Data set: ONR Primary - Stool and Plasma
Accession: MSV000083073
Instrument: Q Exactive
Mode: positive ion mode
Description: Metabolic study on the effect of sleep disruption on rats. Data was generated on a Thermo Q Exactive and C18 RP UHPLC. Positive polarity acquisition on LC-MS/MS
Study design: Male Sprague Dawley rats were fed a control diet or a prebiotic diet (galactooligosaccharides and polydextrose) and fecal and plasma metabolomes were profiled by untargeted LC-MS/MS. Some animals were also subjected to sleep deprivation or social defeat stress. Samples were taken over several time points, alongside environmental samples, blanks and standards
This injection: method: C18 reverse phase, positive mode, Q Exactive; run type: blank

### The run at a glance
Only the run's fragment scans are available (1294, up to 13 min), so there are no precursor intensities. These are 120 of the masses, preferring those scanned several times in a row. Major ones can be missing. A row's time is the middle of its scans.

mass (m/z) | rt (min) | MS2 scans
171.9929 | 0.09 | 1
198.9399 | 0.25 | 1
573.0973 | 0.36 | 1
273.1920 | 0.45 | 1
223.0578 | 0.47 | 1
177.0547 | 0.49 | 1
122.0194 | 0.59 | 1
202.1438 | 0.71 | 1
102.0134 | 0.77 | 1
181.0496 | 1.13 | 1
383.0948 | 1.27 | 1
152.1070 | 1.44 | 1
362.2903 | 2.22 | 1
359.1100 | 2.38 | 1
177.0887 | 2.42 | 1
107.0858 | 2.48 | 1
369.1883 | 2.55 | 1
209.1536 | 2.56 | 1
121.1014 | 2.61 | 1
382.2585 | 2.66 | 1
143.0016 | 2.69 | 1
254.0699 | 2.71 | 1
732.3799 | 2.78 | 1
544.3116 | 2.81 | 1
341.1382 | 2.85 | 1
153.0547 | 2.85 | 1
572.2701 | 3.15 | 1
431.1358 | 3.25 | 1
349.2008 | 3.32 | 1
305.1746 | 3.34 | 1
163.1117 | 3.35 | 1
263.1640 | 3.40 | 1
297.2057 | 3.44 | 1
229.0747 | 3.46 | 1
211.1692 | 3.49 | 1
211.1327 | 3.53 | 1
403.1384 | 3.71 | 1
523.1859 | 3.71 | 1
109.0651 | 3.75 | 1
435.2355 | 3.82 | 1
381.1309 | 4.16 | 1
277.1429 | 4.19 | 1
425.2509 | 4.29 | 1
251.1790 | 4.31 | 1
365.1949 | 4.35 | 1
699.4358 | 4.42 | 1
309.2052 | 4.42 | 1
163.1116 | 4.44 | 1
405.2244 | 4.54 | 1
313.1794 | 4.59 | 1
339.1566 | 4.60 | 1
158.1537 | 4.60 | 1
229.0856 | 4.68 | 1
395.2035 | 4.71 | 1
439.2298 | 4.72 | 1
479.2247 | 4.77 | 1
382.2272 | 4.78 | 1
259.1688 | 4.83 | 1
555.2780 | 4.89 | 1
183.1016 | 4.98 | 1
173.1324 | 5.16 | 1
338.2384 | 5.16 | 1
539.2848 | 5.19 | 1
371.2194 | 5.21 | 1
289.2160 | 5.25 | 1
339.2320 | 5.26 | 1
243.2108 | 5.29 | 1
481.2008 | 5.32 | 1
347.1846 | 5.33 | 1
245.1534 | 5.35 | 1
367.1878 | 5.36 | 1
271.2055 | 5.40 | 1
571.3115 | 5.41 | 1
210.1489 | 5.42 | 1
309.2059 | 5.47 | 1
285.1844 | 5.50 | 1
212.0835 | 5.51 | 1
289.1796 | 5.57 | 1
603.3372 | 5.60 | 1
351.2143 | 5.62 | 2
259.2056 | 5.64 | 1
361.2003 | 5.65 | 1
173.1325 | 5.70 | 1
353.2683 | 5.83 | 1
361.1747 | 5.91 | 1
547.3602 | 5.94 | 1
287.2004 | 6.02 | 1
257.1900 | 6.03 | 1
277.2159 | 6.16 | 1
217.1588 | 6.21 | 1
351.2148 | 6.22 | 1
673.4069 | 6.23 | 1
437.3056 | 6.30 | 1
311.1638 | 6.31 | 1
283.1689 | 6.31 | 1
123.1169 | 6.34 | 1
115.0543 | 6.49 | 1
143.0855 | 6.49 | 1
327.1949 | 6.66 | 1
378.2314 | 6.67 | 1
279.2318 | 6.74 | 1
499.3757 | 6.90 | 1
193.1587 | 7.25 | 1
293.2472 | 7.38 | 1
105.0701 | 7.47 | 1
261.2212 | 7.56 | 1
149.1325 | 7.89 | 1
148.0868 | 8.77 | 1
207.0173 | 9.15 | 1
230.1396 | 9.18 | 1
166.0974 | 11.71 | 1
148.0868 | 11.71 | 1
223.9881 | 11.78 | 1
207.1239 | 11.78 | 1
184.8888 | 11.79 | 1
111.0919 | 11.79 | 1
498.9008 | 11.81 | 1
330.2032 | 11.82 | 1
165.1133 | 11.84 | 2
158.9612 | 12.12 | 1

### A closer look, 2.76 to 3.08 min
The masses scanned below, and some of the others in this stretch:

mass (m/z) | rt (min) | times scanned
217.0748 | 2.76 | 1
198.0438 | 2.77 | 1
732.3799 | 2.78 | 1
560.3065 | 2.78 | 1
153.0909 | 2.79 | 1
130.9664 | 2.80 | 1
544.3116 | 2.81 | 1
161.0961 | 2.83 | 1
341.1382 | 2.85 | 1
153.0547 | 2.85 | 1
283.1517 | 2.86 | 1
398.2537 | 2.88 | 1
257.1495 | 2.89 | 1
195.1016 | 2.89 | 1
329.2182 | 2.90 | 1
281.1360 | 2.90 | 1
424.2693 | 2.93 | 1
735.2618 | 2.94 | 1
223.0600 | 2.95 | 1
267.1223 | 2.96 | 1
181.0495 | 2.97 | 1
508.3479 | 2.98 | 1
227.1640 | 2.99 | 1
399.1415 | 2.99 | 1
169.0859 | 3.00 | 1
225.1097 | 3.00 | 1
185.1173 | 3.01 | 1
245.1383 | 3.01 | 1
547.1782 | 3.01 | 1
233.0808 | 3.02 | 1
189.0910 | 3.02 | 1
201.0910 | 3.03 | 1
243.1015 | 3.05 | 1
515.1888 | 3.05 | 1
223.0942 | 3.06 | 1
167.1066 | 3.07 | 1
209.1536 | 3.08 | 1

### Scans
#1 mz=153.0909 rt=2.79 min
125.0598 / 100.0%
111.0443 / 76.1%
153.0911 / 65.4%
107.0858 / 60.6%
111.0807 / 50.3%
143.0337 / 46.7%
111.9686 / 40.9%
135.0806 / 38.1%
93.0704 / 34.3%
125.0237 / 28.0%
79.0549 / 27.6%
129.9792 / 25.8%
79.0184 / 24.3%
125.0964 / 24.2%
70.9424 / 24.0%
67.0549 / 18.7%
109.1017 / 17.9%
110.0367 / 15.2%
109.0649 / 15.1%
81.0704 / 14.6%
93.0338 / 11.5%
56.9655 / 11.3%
Ion formula C9H13O2+; adduct and structure open.
Peak formulas, by exact mass: 67.0549 = C5H7+ (C4H6O2 lost) | 79.0184 = C5H3O+ (C4H10O lost) | 79.0549 = C6H7+ (C3H6O2 lost) | 81.0704 = C6H9+ (C3H4O2 lost) | 93.0338 = C6H5O+ (C3H8O lost) | 93.0704 = C7H9+ (C2H4O2 lost) | 107.0858 = C8H11+ (CH2O2 lost) | 109.0649 = C7H9O+ (C2H4O lost) | 109.1017 = C8H13+ (CO2 lost) | 110.0367 = C6H6O2+• | 111.0443 = C6H7O2+ (C3H6 lost) | 111.0807 = C7H11O+ (C2H2O lost) | 125.0598 = C7H9O2+ (C2H4 lost) | 125.0964 = C8H13O+ (CO lost) | 135.0806 = C9H11O+ (H2O lost) | 153.0911 = C9H13O2+ (precursor)

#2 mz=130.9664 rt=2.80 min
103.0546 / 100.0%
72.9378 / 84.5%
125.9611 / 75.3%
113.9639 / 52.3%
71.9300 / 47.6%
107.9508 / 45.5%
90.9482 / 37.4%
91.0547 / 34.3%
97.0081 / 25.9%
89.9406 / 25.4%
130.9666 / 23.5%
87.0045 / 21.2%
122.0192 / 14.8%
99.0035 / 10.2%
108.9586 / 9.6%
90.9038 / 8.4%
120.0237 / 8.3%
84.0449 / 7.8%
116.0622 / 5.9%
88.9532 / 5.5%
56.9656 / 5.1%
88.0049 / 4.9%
Reads as iron adduct ion (FeC2H5NO2+).

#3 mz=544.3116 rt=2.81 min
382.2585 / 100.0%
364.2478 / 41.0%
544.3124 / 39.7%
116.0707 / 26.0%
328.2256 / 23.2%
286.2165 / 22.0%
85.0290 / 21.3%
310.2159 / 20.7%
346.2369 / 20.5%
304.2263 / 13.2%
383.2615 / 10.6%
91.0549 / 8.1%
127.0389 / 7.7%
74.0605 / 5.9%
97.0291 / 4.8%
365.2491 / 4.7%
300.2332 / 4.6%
Ion C27H46NO10+, likely [M+H]+ of C27H45NO10; structure open.
Peak formulas, by exact mass: 74.0605 = C3H8NO+ | 85.0290 = C4H5O2+ | 91.0549 = C7H7+ | 97.0291 = C5H5O2+ | 116.0707 = C5H10NO2+ | 127.0389 = C6H7O3+ | 286.2165 = C19H28NO+ | 300.2332 = C20H30NO+ | 364.2478 = C21H34NO4+ | 382.2585 = C21H36NO5+ | 544.3124 = C27H46NO10+ (precursor)

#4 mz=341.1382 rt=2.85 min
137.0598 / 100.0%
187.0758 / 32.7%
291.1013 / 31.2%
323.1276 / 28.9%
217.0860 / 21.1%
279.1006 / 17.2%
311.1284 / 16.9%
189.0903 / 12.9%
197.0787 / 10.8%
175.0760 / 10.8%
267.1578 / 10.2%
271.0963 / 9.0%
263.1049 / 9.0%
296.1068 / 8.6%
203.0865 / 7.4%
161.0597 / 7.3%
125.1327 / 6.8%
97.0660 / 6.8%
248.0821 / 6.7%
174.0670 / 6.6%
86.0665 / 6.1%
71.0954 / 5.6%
Ion formula C20H21O5+; adduct and structure open.
Peak formulas, by exact mass: 137.0598 = C8H9O2+ | 161.0597 = C10H9O2+ | 175.0760 = C11H11O2+ | 187.0758 = C12H11O2+ | 189.0903 = C12H13O2+ | 203.0865 = C16H11+ | 217.0860 = C13H13O3+ | 271.0963 = C16H15O4+ (C4H6O lost) | 291.1013 = C19H15O3+ | 311.1284 = C19H19O4+ (CH2O lost) | 323.1276 = C20H19O4+ (H2O lost)

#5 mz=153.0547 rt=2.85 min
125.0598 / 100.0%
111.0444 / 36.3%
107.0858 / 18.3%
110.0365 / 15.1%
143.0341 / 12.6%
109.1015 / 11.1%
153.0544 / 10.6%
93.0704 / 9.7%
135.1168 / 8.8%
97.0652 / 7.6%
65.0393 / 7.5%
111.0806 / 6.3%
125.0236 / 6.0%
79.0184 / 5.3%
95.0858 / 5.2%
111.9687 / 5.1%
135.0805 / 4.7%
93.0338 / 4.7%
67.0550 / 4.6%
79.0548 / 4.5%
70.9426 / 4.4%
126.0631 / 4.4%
Ion C8H9O3+, likely [M+H]+ of C8H8O3; structure open.
Peak formulas, by exact mass: 65.0393 = C5H5+ (C3H4O3 lost) | 67.0550 = C5H7+ (C3H2O3 lost) | 79.0184 = C5H3O+ (C3H6O2 lost) | 79.0548 = C6H7+ (C2H2O3 lost) | 93.0338 = C6H5O+ (C2H4O2 lost) | 97.0652 = C6H9O+ (C2O2 lost) | 110.0365 = C6H6O2+• | 111.0444 = C6H7O2+ (C2H2O lost) | 125.0236 = C6H5O3+ (C2H4 lost) | 125.0598 = C7H9O2+ (CO lost) | 153.0544 = C8H9O3+ (precursor)
Ranked candidates for C8H8O3 [M+H]+: 0.17 Vanillin, COc1cc(C=O)ccc1O | 0.08 2-Hydroxy-5-methoxybenzaldehyde, COc1ccc(O)c(C=O)c1 | 0.05 Ortho-Vanillin, COc1cccc(C=O)c1O | 0.04 2-hydroxy-4-methoxybenzaldehyde, COc1ccc(C=O)c(O)c1 | 0.66 other

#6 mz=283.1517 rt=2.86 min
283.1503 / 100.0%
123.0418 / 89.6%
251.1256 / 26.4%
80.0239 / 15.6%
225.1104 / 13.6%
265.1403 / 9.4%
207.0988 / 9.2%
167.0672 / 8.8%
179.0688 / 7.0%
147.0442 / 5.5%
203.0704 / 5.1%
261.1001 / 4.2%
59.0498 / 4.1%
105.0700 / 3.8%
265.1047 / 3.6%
Ion formula probably C13H24NaO5+.
Peak formulas, by exact mass: 59.0498 = C3H7O+ | 105.0700 = C8H9+ | 123.0418 = C5H8NaO2+ | 167.0672 = C7H12NaO3+ | 179.0688 = C8H12NaO3+ | 207.0988 = C10H16NaO3+ (C3H8O2 lost) | 225.1104 = C10H18NaO4+ (C3H6O lost) | 251.1256 = C12H20NaO4+ (CH4O lost) | 283.1503 = C13H24NaO5+ (precursor)

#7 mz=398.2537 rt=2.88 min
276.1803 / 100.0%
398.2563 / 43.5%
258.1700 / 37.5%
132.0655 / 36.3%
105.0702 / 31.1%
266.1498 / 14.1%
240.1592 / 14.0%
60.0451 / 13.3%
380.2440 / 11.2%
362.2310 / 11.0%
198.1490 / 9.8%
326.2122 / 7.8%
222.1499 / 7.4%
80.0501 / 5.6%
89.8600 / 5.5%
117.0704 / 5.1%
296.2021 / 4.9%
Ion C21H36NO6+, likely [M+H]+ of C21H35NO6; structure open.
Peak formulas, by exact mass: 60.0451 = C2H6NO+ | 80.0501 = C5H6N+ | 105.0702 = C8H9+ | 117.0704 = C9H9+ | 132.0655 = C5H10NO3+ | 198.1490 = C11H20NO2+ | 222.1499 = C13H20NO2+ | 240.1592 = C13H22NO3+ | 258.1700 = C13H24NO4+ | 276.1803 = C13H26NO5+ | 296.2021 = C20H26NO+ | 326.2122 = C21H28NO2+ | 380.2440 = C21H34NO5+ (H2O lost) | 398.2563 = C21H36NO6+ (precursor)

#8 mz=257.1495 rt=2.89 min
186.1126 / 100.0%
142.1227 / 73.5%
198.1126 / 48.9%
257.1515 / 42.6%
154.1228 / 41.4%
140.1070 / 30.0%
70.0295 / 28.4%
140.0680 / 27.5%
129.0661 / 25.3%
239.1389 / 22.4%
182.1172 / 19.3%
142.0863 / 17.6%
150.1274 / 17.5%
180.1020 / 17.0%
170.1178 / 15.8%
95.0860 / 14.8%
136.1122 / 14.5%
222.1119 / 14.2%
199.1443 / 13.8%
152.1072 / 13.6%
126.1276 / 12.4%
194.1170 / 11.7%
Ion C12H21N2O4+, likely [M+H]+ of C12H20N2O4; structure open.
Peak formulas, by exact mass: 70.0295 = C3H4NO+ | 95.0860 = C7H11+ | 126.1276 = C8H16N+ | 129.0661 = C5H9N2O2+ | 136.1122 = C9H14N+ | 140.1070 = C8H14NO+ | 142.0863 = C7H12NO2+ | 142.1227 = C8H16NO+ | 150.1274 = C10H16N+ | 152.1072 = C9H14NO+ | 154.1228 = C9H16NO+ | 170.1178 = C9H16NO2+ (C3H5NO2 lost) | 180.1020 = C10H14NO2+ (C2H7NO2 lost) | 182.1172 = C10H16NO2+ (C2H5NO2 lost) | 186.1126 = C9H16NO3+ (C3H5NO lost) | 194.1170 = C11H16NO2+ (CH5NO2 lost) | 198.1126 = C10H16NO3+ (C2H5NO lost) | 199.1443 = C10H19N2O2+ (C2H2O2 lost) | 222.1119 = C12H16NO3+ (H2O + NH3 lost) | 239.1389 = C12H19N2O3+ (H2O lost) | 257.1515 = C12H21N2O4+ (precursor)

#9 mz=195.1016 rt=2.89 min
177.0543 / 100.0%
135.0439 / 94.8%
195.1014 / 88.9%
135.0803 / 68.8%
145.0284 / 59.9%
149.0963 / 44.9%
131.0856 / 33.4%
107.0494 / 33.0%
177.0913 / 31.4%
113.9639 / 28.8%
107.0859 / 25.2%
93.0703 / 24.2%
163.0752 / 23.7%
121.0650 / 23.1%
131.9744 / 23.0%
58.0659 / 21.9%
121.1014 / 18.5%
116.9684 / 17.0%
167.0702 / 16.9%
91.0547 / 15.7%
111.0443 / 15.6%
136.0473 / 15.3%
Ion formula C11H15O3+; adduct and structure open.
Peak formulas, by exact mass: 91.0547 = C7H7+ | 93.0703 = C7H9+ | 107.0494 = C7H7O+ (C4H8O2 lost) | 107.0859 = C8H11+ (C3H4O3 lost) | 111.0443 = C6H7O2+ (C5H8O lost) | 121.0650 = C8H9O+ (C3H6O2 lost) | 121.1014 = C9H13+ (C2H2O3 lost) | 131.0856 = C10H11+ (CH2O2 + H2O lost) | 135.0439 = C8H7O2+ (C3H8O lost) | 135.0803 = C9H11O+ (C2H4O2 lost) | 149.0963 = C10H13O+ (CH2O2 lost) | 163.0752 = C10H11O2+ (CH4O lost) | 167.0702 = C9H11O3+ (C2H4 lost) | 177.0913 = C11H13O2+ (H2O lost) | 195.1014 = C11H15O3+ (precursor)

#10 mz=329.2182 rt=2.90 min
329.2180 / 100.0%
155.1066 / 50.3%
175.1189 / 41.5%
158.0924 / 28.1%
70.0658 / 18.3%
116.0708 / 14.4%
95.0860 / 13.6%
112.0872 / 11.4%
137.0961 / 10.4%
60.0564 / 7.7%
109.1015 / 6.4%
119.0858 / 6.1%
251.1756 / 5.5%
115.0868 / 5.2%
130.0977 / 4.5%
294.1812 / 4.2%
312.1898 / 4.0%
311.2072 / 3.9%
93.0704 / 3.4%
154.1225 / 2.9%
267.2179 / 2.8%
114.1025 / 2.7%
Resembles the [M+H]+ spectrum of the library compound (CCCC=CC(=O)NC(CCCNC(=N)N)C(=O)O, m/z 271.1765); the precursor differs by +C3H6O. Ion C15H29N4O4+, neutral C15H28N4O4. Treat the relationship as a lead only.
Peak formulas, by exact mass: 70.0658 = C4H8N+ | 112.0872 = C5H10N3+ | 114.1025 = C5H12N3+ | 115.0868 = C5H11N2O+ | 116.0708 = C5H10NO2+ | 130.0977 = C5H12N3O+ | 137.0961 = C9H13O+ | 155.1066 = C9H15O2+ | 158.0924 = C6H12N3O2+ | 175.1189 = C6H15N4O2+ | 251.1756 = C14H23N2O2+ (CH6N2O2 lost) | 311.2072 = C15H27N4O3+ (H2O lost) | 329.2180 = C15H29N4O4+ (precursor)

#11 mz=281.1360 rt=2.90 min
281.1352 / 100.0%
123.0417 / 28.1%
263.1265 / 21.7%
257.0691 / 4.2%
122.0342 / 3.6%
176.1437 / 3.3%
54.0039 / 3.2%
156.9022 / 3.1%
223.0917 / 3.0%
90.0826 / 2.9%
Ion formula probably C13H22NaO5+.
Peak formulas, by exact mass: 123.0417 = C5H8NaO2+ | 263.1265 = C13H20NaO4+ (H2O lost) | 281.1352 = C13H22NaO5+ (precursor)

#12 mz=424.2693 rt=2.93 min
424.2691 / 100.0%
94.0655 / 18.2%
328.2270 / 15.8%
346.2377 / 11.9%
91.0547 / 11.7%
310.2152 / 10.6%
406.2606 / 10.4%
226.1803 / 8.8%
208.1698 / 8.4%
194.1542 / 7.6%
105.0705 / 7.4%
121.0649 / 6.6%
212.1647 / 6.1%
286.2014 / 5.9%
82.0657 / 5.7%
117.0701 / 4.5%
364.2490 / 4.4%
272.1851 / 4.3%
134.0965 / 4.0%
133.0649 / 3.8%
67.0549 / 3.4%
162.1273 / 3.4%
Ion formula C23H38NO6+; adduct and structure open.
Peak formulas, by exact mass: 67.0549 = C5H7+ | 82.0657 = C5H8N+ | 91.0547 = C7H7+ | 94.0655 = C6H8N+ | 105.0705 = C8H9+ | 117.0701 = C9H9+ | 121.0649 = C8H9O+ | 133.0649 = C9H9O+ | 134.0965 = C9H12N+ | 162.1273 = C11H16N+ | 194.1542 = C12H20NO+ | 208.1698 = C13H22NO+ | 212.1647 = C12H22NO2+ | 226.1803 = C13H24NO2+ | 272.1851 = C14H26NO4+ | 286.2014 = C15H28NO4+ | 310.2152 = C18H30O4+• | 328.2270 = C21H30NO2+ | 346.2377 = C21H32NO3+ (C2H6O3 lost) | 364.2490 = C21H34NO4+ (C2H4O2 lost) | 406.2606 = C23H36NO5+ (H2O lost) | 424.2691 = C23H38NO6+ (precursor)

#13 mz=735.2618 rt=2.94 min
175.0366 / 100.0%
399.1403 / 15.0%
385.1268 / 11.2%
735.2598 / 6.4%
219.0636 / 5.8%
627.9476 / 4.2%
Ion formula probably C37H44NaO14+.
Peak formulas, by exact mass: 175.0366 = C8H8NaO3+ | 219.0636 = C10H12NaO4+ | 385.1268 = C19H22NaO7+ | 735.2598 = C37H44NaO14+ (precursor)
Ranked candidates for C37H44O14 [M+Na]+: 0.13 COc1cc(C(O)C(CO)Oc2ccc(C(O)C(CO)Oc3ccc(C(O)C(CO)c4ccc(O)c(OC)c4)cc3OC)cc2OC)ccc1O | 0.87 other

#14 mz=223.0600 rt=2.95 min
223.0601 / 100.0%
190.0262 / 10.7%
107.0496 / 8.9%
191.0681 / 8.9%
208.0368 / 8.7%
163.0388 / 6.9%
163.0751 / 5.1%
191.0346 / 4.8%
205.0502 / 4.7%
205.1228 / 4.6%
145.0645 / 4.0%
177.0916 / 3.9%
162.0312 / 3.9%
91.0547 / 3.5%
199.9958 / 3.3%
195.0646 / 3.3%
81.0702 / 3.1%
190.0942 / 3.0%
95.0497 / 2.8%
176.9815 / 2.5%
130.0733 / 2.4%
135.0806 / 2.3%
Ion formula C11H11O5+; adduct and structure open.
Peak formulas, by exact mass: 91.0547 = C7H7+ | 95.0497 = C6H7O+ | 107.0496 = C7H7O+ | 135.0806 = C9H11O+ (C2O4 lost) | 145.0645 = C10H9O+ (CH2O4 lost) | 162.0312 = C9H6O3+• | 163.0388 = C9H7O3+ (C2H4O2 lost) | 190.0262 = C10H6O4+• | 191.0346 = C10H7O4+ (CH4O lost) | 195.0646 = C10H11O4+ (CO lost) | 205.0502 = C11H9O4+ (H2O lost) | 208.0368 = C10H8O5+• | 223.0601 = C11H11O5+ (precursor)
Ranked candidates for C11H10O5 [M+H]+: 0.05 7-hydroxy-6-(hydroxymethyl)-8-methoxychromen-2-one, COc1c(O)c(CO)cc2ccc(=O)oc12 | 0.04 Fraxidin, COc1cc2ccc(=O)oc2c(O)c1OC | 0.03 Arteminin, COc1cc(OC)c2oc(=O)ccc2c1O | 0.03 Leptodactylone, COc1cc(OC)c2ccc(=O)oc2c1O | 0.85 other

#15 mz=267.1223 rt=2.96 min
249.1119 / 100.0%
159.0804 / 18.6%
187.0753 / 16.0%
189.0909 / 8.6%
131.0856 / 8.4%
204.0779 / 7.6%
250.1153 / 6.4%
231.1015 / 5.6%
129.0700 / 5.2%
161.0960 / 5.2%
Ion C14H19O5+, likely [M+H]+ of C14H18O5; structure open.
Peak formulas, by exact mass: 129.0700 = C10H9+ | 131.0856 = C10H11+ | 159.0804 = C11H11O+ | 161.0960 = C11H13O+ | 187.0753 = C12H11O2+ | 189.0909 = C12H13O2+ (C2H6O3 lost) | 231.1015 = C14H15O3+ (2 H2O lost) | 249.1119 = C14H17O4+ (H2O lost)

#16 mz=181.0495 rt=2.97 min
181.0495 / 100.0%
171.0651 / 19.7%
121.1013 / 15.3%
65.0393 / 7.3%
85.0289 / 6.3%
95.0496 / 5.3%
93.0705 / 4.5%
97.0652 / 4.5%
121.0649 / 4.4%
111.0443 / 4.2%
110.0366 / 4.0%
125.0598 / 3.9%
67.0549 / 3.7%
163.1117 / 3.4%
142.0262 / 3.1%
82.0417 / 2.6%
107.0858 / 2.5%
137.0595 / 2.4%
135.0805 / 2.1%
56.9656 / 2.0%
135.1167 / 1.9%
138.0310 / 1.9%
Ion formula C9H9O4+; adduct and structure open.
Peak formulas, by exact mass: 65.0393 = C5H5+ | 67.0549 = C5H7+ | 85.0289 = C4H5O2+ (C5H4O2 lost) | 93.0705 = C7H9+ (C2O4 lost) | 95.0496 = C6H7O+ (C3H2O3 lost) | 97.0652 = C6H9O+ (C3O3 lost) | 110.0366 = C6H6O2+• | 111.0443 = C6H7O2+ (C3H2O2 lost) | 125.0598 = C7H9O2+ (C2O2 lost) | 137.0595 = C8H9O2+ (CO2 lost) | 142.0262 = C6H6O4+• | 181.0495 = C9H9O4+ (precursor)

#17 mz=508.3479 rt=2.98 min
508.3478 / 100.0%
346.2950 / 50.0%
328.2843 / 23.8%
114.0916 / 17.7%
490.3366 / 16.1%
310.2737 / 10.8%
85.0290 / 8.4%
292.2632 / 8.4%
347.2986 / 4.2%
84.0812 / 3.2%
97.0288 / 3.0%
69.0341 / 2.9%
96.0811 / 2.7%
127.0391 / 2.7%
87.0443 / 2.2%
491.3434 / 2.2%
Ion C25H50NO9+, likely [M+H]+ of C25H49NO9; structure open.
Peak formulas, by exact mass: 69.0341 = C4H5O+ | 84.0812 = C5H10N+ | 85.0290 = C4H5O2+ | 87.0443 = C4H7O2+ | 96.0811 = C6H10N+ | 97.0288 = C5H5O2+ | 114.0916 = C6H12NO+ | 127.0391 = C6H7O3+ | 310.2737 = C19H36NO2+ | 328.2843 = C19H38NO3+ | 346.2950 = C19H40NO4+ | 508.3478 = C25H50NO9+ (precursor)

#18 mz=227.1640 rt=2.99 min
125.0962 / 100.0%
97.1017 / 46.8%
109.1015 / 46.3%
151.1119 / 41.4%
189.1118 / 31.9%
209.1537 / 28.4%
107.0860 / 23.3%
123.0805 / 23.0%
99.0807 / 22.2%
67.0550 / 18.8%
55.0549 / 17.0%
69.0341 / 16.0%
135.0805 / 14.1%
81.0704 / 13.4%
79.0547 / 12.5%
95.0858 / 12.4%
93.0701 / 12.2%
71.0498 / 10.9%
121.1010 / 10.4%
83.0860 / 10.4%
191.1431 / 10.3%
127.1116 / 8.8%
Ion formula C13H23O3+; adduct and structure open.
Peak formulas, by exact mass: 55.0549 = C4H7+ | 67.0550 = C5H7+ | 69.0341 = C4H5O+ | 71.0498 = C4H7O+ | 79.0547 = C6H7+ | 81.0704 = C6H9+ | 83.0860 = C6H11+ | 93.0701 = C7H9+ | 95.0858 = C7H11+ | 97.1017 = C7H13+ | 99.0807 = C6H11O+ | 107.0860 = C8H11+ | 109.1015 = C8H13+ | 121.1010 = C9H13+ | 123.0805 = C8H11O+ | 125.0962 = C8H13O+ | 127.1116 = C8H15O+ | 151.1119 = C10H15O+ (C3H8O2 lost) | 191.1431 = C13H19O+ (2 H2O lost) | 209.1537 = C13H21O2+ (H2O lost)

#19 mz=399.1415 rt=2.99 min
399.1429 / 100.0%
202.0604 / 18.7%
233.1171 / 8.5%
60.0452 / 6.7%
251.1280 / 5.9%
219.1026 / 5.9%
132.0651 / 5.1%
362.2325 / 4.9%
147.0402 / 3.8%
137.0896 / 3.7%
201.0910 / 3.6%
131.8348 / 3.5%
Ion formula probably C20H24NaO7+.
Peak formulas, by exact mass: 201.0910 = C13H13O2+ | 202.0604 = C10H11NaO3+• | 219.1026 = C13H15O3+ | 233.1171 = C14H17O3+ | 251.1280 = C14H19O4+ | 399.1429 = C20H24NaO7+ (precursor)
Ranked candidates for C20H24O7 [M+Na]+: 0.17 COc1cc(C(O)C(CO)Oc2ccc(C=CCO)cc2OC)ccc1O | 0.83 other

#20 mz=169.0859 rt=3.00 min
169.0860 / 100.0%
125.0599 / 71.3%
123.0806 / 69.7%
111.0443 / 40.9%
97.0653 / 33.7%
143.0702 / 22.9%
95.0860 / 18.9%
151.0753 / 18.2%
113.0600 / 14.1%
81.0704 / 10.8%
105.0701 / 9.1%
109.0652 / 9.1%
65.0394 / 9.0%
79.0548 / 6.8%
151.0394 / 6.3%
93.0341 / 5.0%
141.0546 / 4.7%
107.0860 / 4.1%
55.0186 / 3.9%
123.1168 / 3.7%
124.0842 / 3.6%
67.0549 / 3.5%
Ion formula C9H13O3+; adduct and structure open.
Peak formulas, by exact mass: 55.0186 = C3H3O+ | 65.0394 = C5H5+ | 67.0549 = C5H7+ | 79.0548 = C6H7+ (C3H6O3 lost) | 81.0704 = C6H9+ (C3H4O3 lost) | 93.0341 = C6H5O+ (C3H8O2 lost) | 95.0860 = C7H11+ (C2H2O3 lost) | 97.0653 = C6H9O+ (C3H4O2 lost) | 105.0701 = C8H9+ (CH2O2 + H2O lost) | 107.0860 = C8H11+ (CH2O3 lost) | 109.0652 = C7H9O+ (C2H4O2 lost) | 111.0443 = C6H7O2+ (C3H6O lost) | 113.0600 = C6H9O2+ (C3H4O lost) | 123.0806 = C8H11O+ (CH2O2 lost) | 125.0599 = C7H9O2+ (C2H4O lost) | 141.0546 = C7H9O3+ (C2H4 lost) | 143.0702 = C7H11O3+ (C2H2 lost) | 151.0753 = C9H11O2+ (H2O lost) | 169.0860 = C9H13O3+ (precursor)

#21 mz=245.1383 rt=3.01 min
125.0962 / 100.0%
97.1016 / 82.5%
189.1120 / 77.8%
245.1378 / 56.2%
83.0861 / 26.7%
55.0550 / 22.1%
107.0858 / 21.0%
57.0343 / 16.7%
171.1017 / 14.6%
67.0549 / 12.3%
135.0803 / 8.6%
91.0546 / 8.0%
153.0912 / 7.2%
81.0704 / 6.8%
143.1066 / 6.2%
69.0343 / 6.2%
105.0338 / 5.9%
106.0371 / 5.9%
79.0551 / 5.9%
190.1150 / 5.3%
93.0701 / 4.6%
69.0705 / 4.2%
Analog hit: Diethyl 2-methyl-3-oxosuccinate | CCOC(=O)C(=O)C(C)C(=O)OCC | [M+H]+ | delta +42.0470 | +C3H6. That gives C12H20O5 ([M+H]+). Treat the relationship as a lead only.
Peak formulas, by exact mass: 55.0550 = C4H7+ | 57.0343 = C3H5O+ | 67.0549 = C5H7+ | 69.0343 = C4H5O+ | 69.0705 = C5H9+ | 79.0551 = C6H7+ | 81.0704 = C6H9+ | 83.0861 = C6H11+ | 93.0701 = C7H9+ | 97.1016 = C7H13+ | 107.0858 = C8H11+ | 125.0962 = C8H13O+ | 135.0803 = C9H11O+ | 153.0912 = C9H13O2+ (C3H8O3 lost) | 171.1017 = C9H15O3+ (C3H6O2 lost) | 189.1120 = C9H17O4+ (C3H4O lost) | 245.1378 = C12H21O5+ (precursor)

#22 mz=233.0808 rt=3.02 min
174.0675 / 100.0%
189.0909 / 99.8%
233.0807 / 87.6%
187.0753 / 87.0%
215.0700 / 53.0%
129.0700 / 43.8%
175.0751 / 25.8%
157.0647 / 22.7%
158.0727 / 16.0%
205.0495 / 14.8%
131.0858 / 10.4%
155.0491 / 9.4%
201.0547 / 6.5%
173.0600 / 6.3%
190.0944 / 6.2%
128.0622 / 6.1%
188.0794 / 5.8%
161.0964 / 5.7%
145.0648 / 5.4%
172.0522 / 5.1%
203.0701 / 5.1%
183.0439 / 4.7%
Ion C13H13O4+, likely [M+H]+ of C13H12O4; structure open.
Peak formulas, by exact mass: 129.0700 = C10H9+ | 131.0858 = C10H11+ | 145.0648 = C10H9O+ (C3H4O3 lost) | 155.0491 = C11H7O+ (C2H6O3 lost) | 157.0647 = C11H9O+ (C2H4O3 lost) | 158.0727 = C11H10O+• | 161.0964 = C11H13O+ (C2O3 lost) | 173.0600 = C11H9O2+ (C2H4O2 lost) | 174.0675 = C11H10O2+• | 175.0751 = C11H11O2+ (C2H2O2 lost) | 183.0439 = C12H7O2+ | 187.0753 = C12H11O2+ (CH2O2 lost) | 189.0909 = C12H13O2+ (CO2 lost) | 201.0547 = C12H9O3+ (CH4O lost) | 203.0701 = C12H11O3+ (CH2O lost) | 205.0495 = C11H9O4+ (C2H4 lost) | 215.0700 = C13H11O3+ (H2O lost) | 233.0807 = C13H13O4+ (precursor)

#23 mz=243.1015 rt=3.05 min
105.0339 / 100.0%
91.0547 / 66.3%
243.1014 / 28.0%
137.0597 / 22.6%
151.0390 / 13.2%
Ion formula C15H15O3+; adduct and structure open.
Peak formulas, by exact mass: 91.0547 = C7H7+ | 105.0339 = C7H5O+ | 137.0597 = C8H9O2+ | 151.0390 = C8H7O3+ (C7H8 lost) | 243.1014 = C15H15O3+ (precursor)

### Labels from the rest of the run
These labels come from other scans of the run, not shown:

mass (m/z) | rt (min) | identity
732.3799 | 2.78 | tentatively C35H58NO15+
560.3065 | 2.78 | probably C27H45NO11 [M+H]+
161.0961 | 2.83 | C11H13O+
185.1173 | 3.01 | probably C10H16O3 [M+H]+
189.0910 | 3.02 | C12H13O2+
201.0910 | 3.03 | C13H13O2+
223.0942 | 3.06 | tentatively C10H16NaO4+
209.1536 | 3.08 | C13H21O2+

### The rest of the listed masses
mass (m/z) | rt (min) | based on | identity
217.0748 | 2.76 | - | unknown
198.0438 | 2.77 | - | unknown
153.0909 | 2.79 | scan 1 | C9H13O2+
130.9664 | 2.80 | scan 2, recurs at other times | probably an iron adduct ion (perhaps background, or a peak's tail)
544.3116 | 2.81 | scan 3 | probably C27H45NO10 [M+H]+
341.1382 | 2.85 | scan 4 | C20H21O5+
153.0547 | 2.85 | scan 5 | probably C8H8O3 [M+H]+
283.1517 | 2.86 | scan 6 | tentatively C13H24NaO5+
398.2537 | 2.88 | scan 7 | probably C21H35NO6 [M+H]+
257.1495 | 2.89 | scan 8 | probably C12H20N2O4 [M+H]+
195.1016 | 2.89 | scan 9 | C11H15O3+
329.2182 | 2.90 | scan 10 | probably C15H28N4O4 [M+H]+
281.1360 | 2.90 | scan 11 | tentatively C13H22NaO5+
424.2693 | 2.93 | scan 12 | C23H38NO6+
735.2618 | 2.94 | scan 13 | tentatively C37H44NaO14+
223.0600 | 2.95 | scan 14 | C11H11O5+
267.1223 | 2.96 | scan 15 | probably C14H18O5 [M+H]+
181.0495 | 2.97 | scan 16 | C9H9O4+
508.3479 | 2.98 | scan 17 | probably C25H49NO9 [M+H]+
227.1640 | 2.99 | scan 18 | C13H23O3+
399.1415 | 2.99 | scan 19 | tentatively C20H24NaO7+
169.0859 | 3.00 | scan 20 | C9H13O3+
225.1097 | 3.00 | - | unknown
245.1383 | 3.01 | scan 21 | probably C12H20O5 [M+H]+
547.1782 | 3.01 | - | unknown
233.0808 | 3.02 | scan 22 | probably C13H12O4 [M+H]+
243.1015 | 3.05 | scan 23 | C15H15O3+
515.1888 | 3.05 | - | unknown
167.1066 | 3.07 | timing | probably [M+H-H2O]+ of the molecule that gives 185.1173 (C10H16O3)

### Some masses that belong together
- At 3.01 min, 2 masses probably come from one molecule, C10H16O3: 185.1173 [M+H]+ and 167.1066 [M+H-H2O]+.